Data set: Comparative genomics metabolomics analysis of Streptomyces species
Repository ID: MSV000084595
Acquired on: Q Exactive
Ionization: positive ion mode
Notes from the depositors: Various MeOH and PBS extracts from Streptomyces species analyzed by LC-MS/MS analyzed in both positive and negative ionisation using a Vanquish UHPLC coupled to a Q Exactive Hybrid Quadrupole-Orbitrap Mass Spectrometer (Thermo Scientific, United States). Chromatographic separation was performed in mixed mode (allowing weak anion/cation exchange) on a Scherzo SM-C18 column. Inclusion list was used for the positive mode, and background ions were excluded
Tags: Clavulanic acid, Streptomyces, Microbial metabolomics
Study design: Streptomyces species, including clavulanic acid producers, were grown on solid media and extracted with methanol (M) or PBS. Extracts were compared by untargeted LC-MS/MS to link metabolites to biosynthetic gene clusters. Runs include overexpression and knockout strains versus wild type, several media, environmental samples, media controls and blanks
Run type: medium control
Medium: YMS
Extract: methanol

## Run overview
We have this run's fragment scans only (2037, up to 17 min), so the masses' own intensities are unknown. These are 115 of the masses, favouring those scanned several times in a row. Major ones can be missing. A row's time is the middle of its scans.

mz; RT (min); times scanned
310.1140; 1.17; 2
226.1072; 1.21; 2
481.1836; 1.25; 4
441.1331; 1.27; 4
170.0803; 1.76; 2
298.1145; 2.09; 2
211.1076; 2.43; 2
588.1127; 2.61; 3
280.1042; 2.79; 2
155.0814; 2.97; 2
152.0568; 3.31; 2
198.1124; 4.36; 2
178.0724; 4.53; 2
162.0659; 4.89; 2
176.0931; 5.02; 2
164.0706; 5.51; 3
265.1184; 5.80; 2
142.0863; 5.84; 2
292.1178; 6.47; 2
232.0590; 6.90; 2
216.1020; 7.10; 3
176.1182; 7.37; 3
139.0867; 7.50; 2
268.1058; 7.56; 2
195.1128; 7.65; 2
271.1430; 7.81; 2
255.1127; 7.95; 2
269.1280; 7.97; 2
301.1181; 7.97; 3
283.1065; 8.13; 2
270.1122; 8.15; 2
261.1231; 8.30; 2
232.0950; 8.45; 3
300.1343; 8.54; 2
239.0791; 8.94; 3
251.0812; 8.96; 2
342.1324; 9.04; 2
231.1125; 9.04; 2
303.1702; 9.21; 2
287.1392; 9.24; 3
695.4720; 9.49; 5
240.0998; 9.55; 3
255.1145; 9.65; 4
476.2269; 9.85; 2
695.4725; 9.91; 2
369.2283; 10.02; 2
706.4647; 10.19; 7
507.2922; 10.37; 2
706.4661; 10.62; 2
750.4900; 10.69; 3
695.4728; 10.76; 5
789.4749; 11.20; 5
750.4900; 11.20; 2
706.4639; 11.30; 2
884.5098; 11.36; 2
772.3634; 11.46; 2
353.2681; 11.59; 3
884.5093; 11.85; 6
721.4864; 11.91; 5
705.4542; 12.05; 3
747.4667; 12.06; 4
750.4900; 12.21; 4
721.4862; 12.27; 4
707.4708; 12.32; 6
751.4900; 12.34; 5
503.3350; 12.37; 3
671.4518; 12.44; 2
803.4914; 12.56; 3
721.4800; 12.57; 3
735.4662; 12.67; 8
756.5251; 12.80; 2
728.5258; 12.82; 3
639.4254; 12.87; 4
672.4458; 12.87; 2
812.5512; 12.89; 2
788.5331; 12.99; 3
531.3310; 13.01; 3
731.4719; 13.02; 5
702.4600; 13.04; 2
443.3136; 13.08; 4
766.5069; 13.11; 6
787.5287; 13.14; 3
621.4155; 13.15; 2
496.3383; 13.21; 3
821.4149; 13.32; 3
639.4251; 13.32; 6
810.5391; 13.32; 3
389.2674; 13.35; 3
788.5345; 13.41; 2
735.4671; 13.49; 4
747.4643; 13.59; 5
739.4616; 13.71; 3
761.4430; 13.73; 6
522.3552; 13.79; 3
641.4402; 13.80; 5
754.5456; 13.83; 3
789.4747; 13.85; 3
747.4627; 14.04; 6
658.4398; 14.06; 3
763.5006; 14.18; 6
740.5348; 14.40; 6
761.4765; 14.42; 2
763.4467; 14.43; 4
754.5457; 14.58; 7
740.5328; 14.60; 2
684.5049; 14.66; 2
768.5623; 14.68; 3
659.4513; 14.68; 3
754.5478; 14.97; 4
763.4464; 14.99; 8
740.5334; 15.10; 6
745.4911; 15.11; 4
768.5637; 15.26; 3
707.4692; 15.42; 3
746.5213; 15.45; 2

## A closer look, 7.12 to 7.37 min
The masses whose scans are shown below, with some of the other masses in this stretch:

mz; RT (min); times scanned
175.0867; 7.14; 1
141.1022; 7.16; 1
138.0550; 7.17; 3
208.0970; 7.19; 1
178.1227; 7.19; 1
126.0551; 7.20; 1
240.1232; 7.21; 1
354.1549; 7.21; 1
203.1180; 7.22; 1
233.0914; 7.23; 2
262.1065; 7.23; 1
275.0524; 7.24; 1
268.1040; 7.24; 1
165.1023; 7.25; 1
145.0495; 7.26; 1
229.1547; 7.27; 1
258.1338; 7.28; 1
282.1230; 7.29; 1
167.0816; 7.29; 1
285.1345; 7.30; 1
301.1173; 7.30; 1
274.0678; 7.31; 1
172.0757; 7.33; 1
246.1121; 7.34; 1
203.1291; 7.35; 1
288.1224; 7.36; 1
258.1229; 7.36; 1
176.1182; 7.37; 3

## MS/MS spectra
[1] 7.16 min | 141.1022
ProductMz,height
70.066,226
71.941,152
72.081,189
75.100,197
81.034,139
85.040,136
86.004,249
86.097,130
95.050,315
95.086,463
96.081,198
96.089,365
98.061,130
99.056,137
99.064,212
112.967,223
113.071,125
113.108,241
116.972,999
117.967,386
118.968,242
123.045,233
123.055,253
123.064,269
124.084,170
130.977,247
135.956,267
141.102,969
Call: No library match. Formula: undetermined. Precursor loses CO to 113.108, C3H6 to 99.056, CH3NO to 96.081, C4H8 to 85.040. Small ions: 113.108 C6H13N2+, 113.071 C5H9N2O+, 99.056 C4H7N2O+, 98.061 C5H8NO+, 96.081 C6H10N+, 95.086 C7H11+, 95.050 C6H7O+, 86.097 C5H12N+, 85.040 C3H5N2O+, 81.034 C5H5O+.

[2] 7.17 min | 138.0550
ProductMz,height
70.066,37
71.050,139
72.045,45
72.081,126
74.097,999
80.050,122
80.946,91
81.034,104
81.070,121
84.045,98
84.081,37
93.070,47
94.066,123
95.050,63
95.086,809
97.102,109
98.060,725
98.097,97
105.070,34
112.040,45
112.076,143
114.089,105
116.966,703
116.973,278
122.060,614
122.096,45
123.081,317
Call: Tentative composition C7H8NO2+. Some main peaks are unassigned, so the spectrum may be mixed.

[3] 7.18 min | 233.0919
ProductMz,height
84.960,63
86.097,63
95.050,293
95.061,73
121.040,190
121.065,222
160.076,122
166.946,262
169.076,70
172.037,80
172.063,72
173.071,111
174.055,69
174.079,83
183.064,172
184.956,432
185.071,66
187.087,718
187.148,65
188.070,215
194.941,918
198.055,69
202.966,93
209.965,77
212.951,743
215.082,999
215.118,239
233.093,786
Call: Composition C12H13N2O3+; not identified further.
Peak formulas, by exact mass: 95.050: C6H7O+; 95.061: C5H7N2+; 121.040: C6H5N2O+; 121.065: C8H9O+; 160.076: C10H10NO+ (C2H3NO2 lost); 169.076: C11H9N2+ (CH2O2 + H2O lost); 173.071: C10H9N2O+ (C2H4O2 lost); 174.055: C10H8NO2+ (C2H5NO lost); 185.071: C11H9N2O+ (CH4O2 lost); 187.087: C11H11N2O+ (CH2O2 lost); 188.070: C11H10NO2+ (CH3NO lost); 198.055: C12H8NO2+ (H2O + NH3 lost); 215.082: C12H11N2O2+ (H2O lost); 233.093: precursor

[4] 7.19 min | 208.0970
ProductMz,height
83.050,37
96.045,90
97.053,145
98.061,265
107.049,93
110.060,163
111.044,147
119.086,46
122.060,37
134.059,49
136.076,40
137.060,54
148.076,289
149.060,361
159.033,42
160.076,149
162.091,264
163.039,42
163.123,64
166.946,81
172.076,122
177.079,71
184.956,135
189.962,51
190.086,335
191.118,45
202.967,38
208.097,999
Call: C11H14NO3+; most likely C11H13NO3 as [M+H]+. No structure assigned.
Peak formulas, by exact mass: 83.050: C5H7O+; 96.045: C5H6NO+; 98.061: C5H8NO+; 107.049: C7H7O+; 110.060: C6H8NO+ (C5H6O2 lost); 111.044: C6H7O2+ (C5H7NO lost); 119.086: C9H11+ (C2H3NO3 lost); 122.060: C7H8NO+ (C4H6O2 lost); 134.059: C8H8NO+ (C3H6O2 lost); 136.076: C8H10NO+ (C3H4O2 lost); 137.060: C8H9O2+ (C3H5NO lost); 148.076: C9H10NO+ (C2H4O2 lost); 149.060: C9H9O2+ (C2H5NO lost); 160.076: C10H10NO+ (CH4O2 lost); 162.091: C10H12NO+ (CH2O2 lost); 163.039: C9H7O3+ (C2H7N lost); 172.076: C11H10NO+ (2 H2O lost); 177.079: C10H11NO2+•; 190.086: C11H12NO2+ (H2O lost); 208.097: precursor

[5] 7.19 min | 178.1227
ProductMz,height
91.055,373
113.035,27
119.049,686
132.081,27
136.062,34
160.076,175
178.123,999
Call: Composition C11H16NO+; not identified further.
Peak formulas, by exact mass: 91.055: C7H7+ (C4H9NO lost); 119.049: C8H7O+ (C3H9N lost); 178.123: precursor
Candidates for C11H16NO [M]+, with the chance of each: trimethyl(phenacyl)azanium, C[N+](C)(C)CC(=O)c1ccccc1, p=19%; [(E)-2-(4-hydroxyphenyl)ethenyl]-trimethylazanium, C[N+](C)(C)C=Cc1ccc(O)cc1, p=6%; trimethyl-(4-methylbenzoyl)azanium, Cc1ccc(C(=O)[N+](C)(C)C)cc1, p=6%; (2-formylphenyl)methyl-trimethylazanium, C[N+](C)(C)Cc1ccccc1C=O, p=4%; none of these, p=65%

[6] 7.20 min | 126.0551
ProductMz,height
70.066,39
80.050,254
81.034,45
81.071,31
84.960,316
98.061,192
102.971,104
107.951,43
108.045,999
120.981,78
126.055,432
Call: C6H8NO2+; most likely C6H7NO2 as [M+H]+. No structure assigned.
Peak formulas, by exact mass: 80.050: C5H6N+ (CH2O2 lost); 81.034: C5H5O+ (CH3NO lost); 98.061: C5H8NO+ (CO lost); 108.045: C6H6NO+ (H2O lost); 126.055: precursor
Candidates for C6H7NO2 [M+H]+, with the chance of each: 4-aminobenzene-1,3-diol, Nc1ccc(O)cc1O, p=13%; 4-Aminocatechol, Nc1ccc(O)c(O)c1, p=12%; 3-aminobenzene-1,2-diol, Nc1cccc(O)c1O, p=7%; 2-aminobenzene-1,3-diol, Nc1c(O)cccc1O, p=5%; aminohydroquinone, Nc1cc(O)ccc1O, p=4%; none of these, p=59%

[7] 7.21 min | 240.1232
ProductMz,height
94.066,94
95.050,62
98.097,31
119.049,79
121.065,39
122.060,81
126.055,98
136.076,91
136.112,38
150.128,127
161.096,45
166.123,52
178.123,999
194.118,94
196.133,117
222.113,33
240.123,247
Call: C12H18NO4+; most likely C12H17NO4 as [M+H]+. No structure assigned.
Peak formulas, by exact mass: 94.066: C6H8N+; 95.050: C6H7O+; 119.049: C8H7O+; 122.060: C7H8NO+; 126.055: C6H8NO2+; 136.076: C8H10NO+; 150.128: C10H16N+ (C2H2O4 lost); 161.096: C11H13O+ (CH5NO3 lost); 166.123: C10H16NO+ (C2H2O3 lost); 178.123: C11H16NO+ (CH2O3 lost); 194.118: C11H16NO2+ (CH2O2 lost); 196.133: C11H18NO2+ (CO2 lost); 240.123: precursor

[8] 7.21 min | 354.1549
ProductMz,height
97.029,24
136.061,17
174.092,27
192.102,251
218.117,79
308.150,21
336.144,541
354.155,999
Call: C17H24NO7+; most likely C17H23NO7 as [M+H]+. No structure assigned.
Peak formulas, by exact mass: 97.029: C5H5O2+; 174.092: C11H12NO+; 192.102: C11H14NO2+; 218.117: C13H16NO2+; 336.144: C17H22NO6+ (H2O lost); 354.155: precursor

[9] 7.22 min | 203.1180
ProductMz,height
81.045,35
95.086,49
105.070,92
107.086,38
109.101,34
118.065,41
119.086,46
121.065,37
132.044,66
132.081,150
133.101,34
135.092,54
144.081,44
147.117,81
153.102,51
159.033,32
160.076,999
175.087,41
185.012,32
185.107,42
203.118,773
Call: C12H15N2O+; most likely C12H14N2O as [M+H]+. No structure assigned.
Peak formulas, by exact mass: 95.086: C7H11+; 105.070: C8H9+ (C4H6N2O lost); 118.065: C8H8N+ (C4H7NO lost); 119.086: C9H11+ (C3H4N2O lost); 132.044: C8H6NO+ (C4H9N lost); 132.081: C9H10N+ (C3H5NO lost); 135.092: C8H11N2+ (C4H4O lost); 144.081: C10H10N+ (C2H5NO lost); 147.117: C11H15+ (CN2O lost); 153.102: C8H13N2O+ (C4H2 lost); 160.076: C10H10NO+ (C2H5N lost); 175.087: C10H11N2O+ (C2H4 lost); 185.107: C12H13N2+ (H2O lost); 203.118: precursor

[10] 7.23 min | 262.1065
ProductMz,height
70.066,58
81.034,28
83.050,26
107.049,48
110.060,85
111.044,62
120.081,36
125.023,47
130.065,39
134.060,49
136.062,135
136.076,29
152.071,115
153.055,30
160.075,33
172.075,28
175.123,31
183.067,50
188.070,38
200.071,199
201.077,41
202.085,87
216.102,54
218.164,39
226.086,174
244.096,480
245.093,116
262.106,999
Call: Tentative composition C14H16NO4+. This scan alone may not settle the call.
Peak formulas, by exact mass: 70.066: C4H8N+; 81.034: C5H5O+; 83.050: C5H7O+; 107.049: C7H7O+; 110.060: C6H8NO+; 111.044: C6H7O2+; 120.081: C8H10N+; 125.023: C6H5O3+; 130.065: C9H8N+; 134.060: C8H8NO+; 136.062: C4H10NO4+; 136.076: C8H10NO+; 152.071: C8H10NO2+; 153.055: C8H9O3+; 160.075: C10H10NO+; 172.075: C11H10NO+ (C3H6O3 lost); 183.067: C12H9NO+•; 188.070: C11H10NO2+ (C3H6O2 lost); 200.071: C12H10NO2+ (C2H6O2 lost); 216.102: C13H14NO2+ (CH2O2 lost); 226.086: C14H12NO2+ (2 H2O lost); 262.106: precursor

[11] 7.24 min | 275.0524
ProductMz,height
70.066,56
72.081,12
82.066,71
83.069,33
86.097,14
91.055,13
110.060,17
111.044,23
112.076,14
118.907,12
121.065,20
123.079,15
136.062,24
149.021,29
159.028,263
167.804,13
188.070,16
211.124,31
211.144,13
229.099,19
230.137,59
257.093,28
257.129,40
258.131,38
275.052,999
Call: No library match. Formula: undetermined. Small ions: 121.065 C8H9O+, 111.044 C6H7O2+, 110.060 C6H8NO+, 91.055 C7H7+, 70.066 C4H8N+.

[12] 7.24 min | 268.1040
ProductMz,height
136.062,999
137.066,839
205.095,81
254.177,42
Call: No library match. Formula: undetermined. Precursor loses C5H8O4 to 136.062. Small ions: 136.062 C5H6N5+.

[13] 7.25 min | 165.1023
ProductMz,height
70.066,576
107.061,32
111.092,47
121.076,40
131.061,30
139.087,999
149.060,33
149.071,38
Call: Composition C9H13N2O+; not identified further.
Peak formulas, by exact mass: 70.066: C4H8N+ (C5H5NO lost); 111.092: C6H11N2+ (C3H2O lost); 139.087: C7H11N2O+ (C2H2 lost)

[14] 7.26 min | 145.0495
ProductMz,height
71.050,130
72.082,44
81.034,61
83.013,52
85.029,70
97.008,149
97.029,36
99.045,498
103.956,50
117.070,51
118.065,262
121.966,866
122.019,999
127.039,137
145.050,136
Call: Composition C6H9O4+; not identified further. Some main peaks are unassigned, so the spectrum may be mixed.

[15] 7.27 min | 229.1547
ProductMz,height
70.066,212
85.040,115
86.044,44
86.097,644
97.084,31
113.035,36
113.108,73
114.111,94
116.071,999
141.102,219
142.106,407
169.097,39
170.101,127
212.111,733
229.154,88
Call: C11H21N2O3+; most likely C11H20N2O3 as [M+H]+. No structure assigned. Likely class: Carboxylic acids and derivatives.
Peak formulas, by exact mass: 70.066: C4H8N+; 85.040: C3H5N2O+; 86.097: C5H12N+; 113.108: C6H13N2+; 116.071: C5H10NO2+; 141.102: C7H13N2O+ (C4H8O2 lost); 229.154: precursor

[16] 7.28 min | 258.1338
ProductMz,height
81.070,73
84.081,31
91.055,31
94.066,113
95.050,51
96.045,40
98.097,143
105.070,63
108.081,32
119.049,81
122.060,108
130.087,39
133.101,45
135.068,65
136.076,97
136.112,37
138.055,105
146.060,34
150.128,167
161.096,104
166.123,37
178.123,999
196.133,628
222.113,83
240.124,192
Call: C12H20NO5+; most likely C12H19NO5 as [M+H]+. No structure assigned.
Peak formulas, by exact mass: 81.070: C6H9+; 94.066: C6H8N+; 95.050: C6H7O+; 96.045: C5H6NO+; 98.097: C6H12N+; 105.070: C8H9+; 119.049: C8H7O+; 122.060: C7H8NO+; 133.101: C10H13+; 136.076: C8H10NO+; 138.055: C7H8NO2+; 150.128: C10H16N+; 161.096: C11H13O+; 178.123: C11H16NO+ (CH4O4 lost); 196.133: C11H18NO2+ (CH2O3 lost); 222.113: C12H16NO3+ (2 H2O lost); 240.124: C12H18NO4+ (H2O lost)

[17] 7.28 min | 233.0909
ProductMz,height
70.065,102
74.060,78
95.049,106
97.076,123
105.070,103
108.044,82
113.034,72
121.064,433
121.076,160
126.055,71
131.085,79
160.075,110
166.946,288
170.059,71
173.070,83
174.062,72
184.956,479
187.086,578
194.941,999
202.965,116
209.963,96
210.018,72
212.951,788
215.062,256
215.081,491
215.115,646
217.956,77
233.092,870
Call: Composition C12H13N2O3+; not identified further.

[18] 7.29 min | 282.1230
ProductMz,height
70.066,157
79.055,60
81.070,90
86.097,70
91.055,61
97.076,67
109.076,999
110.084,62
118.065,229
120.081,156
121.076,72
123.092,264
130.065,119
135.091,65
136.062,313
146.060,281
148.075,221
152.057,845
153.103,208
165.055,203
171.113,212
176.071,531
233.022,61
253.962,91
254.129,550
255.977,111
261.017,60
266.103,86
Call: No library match. Formula: undetermined. Precursor loses CO to 254.129. Small ions: 171.113 C8H15N2O2+, 153.103 C8H13N2O+, 136.062 C5H6N5+, 135.091 C8H11N2+, 130.065 C9H8N+, 123.092 C7H11N2+, 121.076 C7H9N2+, 120.081 C8H10N+, 118.065 C8H8N+, 109.076 C6H9N2+, 97.076 C5H9N2+, 91.055 C7H7+, 86.097 C5H12N+, 81.070 C6H9+.

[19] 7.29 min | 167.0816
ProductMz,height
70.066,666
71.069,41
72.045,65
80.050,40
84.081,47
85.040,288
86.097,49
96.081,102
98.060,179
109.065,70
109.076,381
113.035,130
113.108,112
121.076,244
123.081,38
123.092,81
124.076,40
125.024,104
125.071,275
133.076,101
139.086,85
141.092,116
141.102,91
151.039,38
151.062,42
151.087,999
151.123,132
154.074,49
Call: Composition C8H11N2O2+; not identified further.
Peak formulas, by exact mass: 70.066: C4H8N+ (C4H3NO2 lost); 72.045: C3H6NO+ (C5H5NO lost); 80.050: C5H6N+ (C3H5NO2 lost); 84.081: C5H10N+ (C3HNO2 lost); 85.040: C3H5N2O+ (C5H6O lost); 96.081: C6H10N+ (C2HNO2 lost); 98.060: C5H8NO+ (C3H3NO lost); 109.065: C7H9O+ (CH2N2O lost); 109.076: C6H9N2+ (C2H2O2 lost); 113.035: C4H5N2O2+ (C4H6 lost); 121.076: C7H9N2+ (CH2O2 lost); 123.092: C7H11N2+ (CO2 lost); 124.076: C7H10NO+ (HNCO lost); 125.071: C6H9N2O+ (C2H2O lost); 139.086: C7H11N2O+ (CO lost)

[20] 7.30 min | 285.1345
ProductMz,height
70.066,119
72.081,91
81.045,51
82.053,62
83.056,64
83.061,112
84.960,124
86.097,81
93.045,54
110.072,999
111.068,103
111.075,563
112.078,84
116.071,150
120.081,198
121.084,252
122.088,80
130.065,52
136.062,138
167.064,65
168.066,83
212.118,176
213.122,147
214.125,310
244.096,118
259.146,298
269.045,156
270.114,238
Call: Tentatively CYCLO(-HIS-PHE), O=C1NC(Cc2cnc[nH]2)C(=O)NC1Cc1ccccc1 or a related isomer (C15H16N4O2, [M+H]+). This scan alone may not settle the call.
Peak formulas, by exact mass: 70.066: C4H8N+; 72.081: C4H10N+; 81.045: C4H5N2+; 83.061: C4H7N2+; 86.097: C5H12N+; 93.045: C5H5N2+; 110.072: C5H8N3+; 116.071: C5H10NO2+; 120.081: C8H10N+; 130.065: C9H8N+; 212.118: C13H14N3+ (C2H3NO2 lost); 244.096: C12H12N4O2+•

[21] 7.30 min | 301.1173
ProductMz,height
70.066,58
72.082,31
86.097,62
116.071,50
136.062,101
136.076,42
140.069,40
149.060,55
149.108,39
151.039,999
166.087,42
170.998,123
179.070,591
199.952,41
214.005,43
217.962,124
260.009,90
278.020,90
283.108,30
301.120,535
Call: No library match. Tentative formulas, best first: C16H17N2O4+, score 0.46. Small ions: 136.062 C5H6N5+.

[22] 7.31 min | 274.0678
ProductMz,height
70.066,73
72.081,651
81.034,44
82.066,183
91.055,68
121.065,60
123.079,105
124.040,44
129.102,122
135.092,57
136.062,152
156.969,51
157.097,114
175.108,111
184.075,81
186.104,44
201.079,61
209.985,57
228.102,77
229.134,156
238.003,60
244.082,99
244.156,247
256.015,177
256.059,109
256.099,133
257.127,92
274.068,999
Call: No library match. Formula: undetermined. Small ions: 136.062 C5H6N5+, 124.040 C6H6NO2+, 121.065 C8H9O+, 91.055 C7H7+.

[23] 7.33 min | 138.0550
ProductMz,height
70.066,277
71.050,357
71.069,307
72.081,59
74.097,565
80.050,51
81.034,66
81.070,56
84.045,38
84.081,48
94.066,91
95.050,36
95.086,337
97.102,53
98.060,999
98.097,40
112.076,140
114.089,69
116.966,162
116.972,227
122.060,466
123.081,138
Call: Composition C7H8NO2+; not identified further.

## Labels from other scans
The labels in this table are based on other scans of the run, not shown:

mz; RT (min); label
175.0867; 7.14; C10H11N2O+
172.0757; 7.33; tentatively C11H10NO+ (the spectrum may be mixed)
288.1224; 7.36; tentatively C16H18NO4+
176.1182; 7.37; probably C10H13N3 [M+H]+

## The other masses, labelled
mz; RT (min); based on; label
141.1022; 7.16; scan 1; not assigned
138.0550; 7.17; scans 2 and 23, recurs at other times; tentatively C7H8NO2+ (the spectrum may be mixed) (perhaps background, or a peak's tail)
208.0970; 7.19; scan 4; probably C11H13NO3 [M+H]+
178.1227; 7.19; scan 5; C11H16NO+
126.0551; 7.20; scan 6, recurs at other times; probably C6H7NO2 [M+H]+ (perhaps background, or a peak's tail)
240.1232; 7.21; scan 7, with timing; probably [M+H-H2O]+ of the molecule that gives 258.1338 (C12H19NO5)
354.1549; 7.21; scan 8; probably C17H23NO7 [M+H]+
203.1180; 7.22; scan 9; probably C12H14N2O [M+H]+
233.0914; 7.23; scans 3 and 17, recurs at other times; C12H13N2O3+ (perhaps background, or a peak's tail)
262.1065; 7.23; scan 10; tentatively C14H16NO4+
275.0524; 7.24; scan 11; not assigned
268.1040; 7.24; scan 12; not assigned
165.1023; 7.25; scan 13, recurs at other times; C9H13N2O+ (perhaps background, or a peak's tail)
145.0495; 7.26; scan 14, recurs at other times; probably C6H9O4+ (the spectrum may be mixed) (perhaps background, or a peak's tail)
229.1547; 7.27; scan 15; probably C11H20N2O3 [M+H]+
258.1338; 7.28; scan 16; probably C12H19NO5 [M+H]+
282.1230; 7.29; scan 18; not assigned
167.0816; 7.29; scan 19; C8H11N2O2+
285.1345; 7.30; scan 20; tentatively CYCLO(-HIS-PHE) or an isomer, C15H16N4O2 [M+H]+
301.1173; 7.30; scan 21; not assigned
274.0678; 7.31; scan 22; not assigned
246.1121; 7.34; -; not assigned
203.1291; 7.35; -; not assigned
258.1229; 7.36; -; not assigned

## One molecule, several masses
- At 7.28 min, 2 masses probably come from one molecule, C12H19NO5: 258.1338 [M+H]+ and 240.1232 [M+H-H2O]+.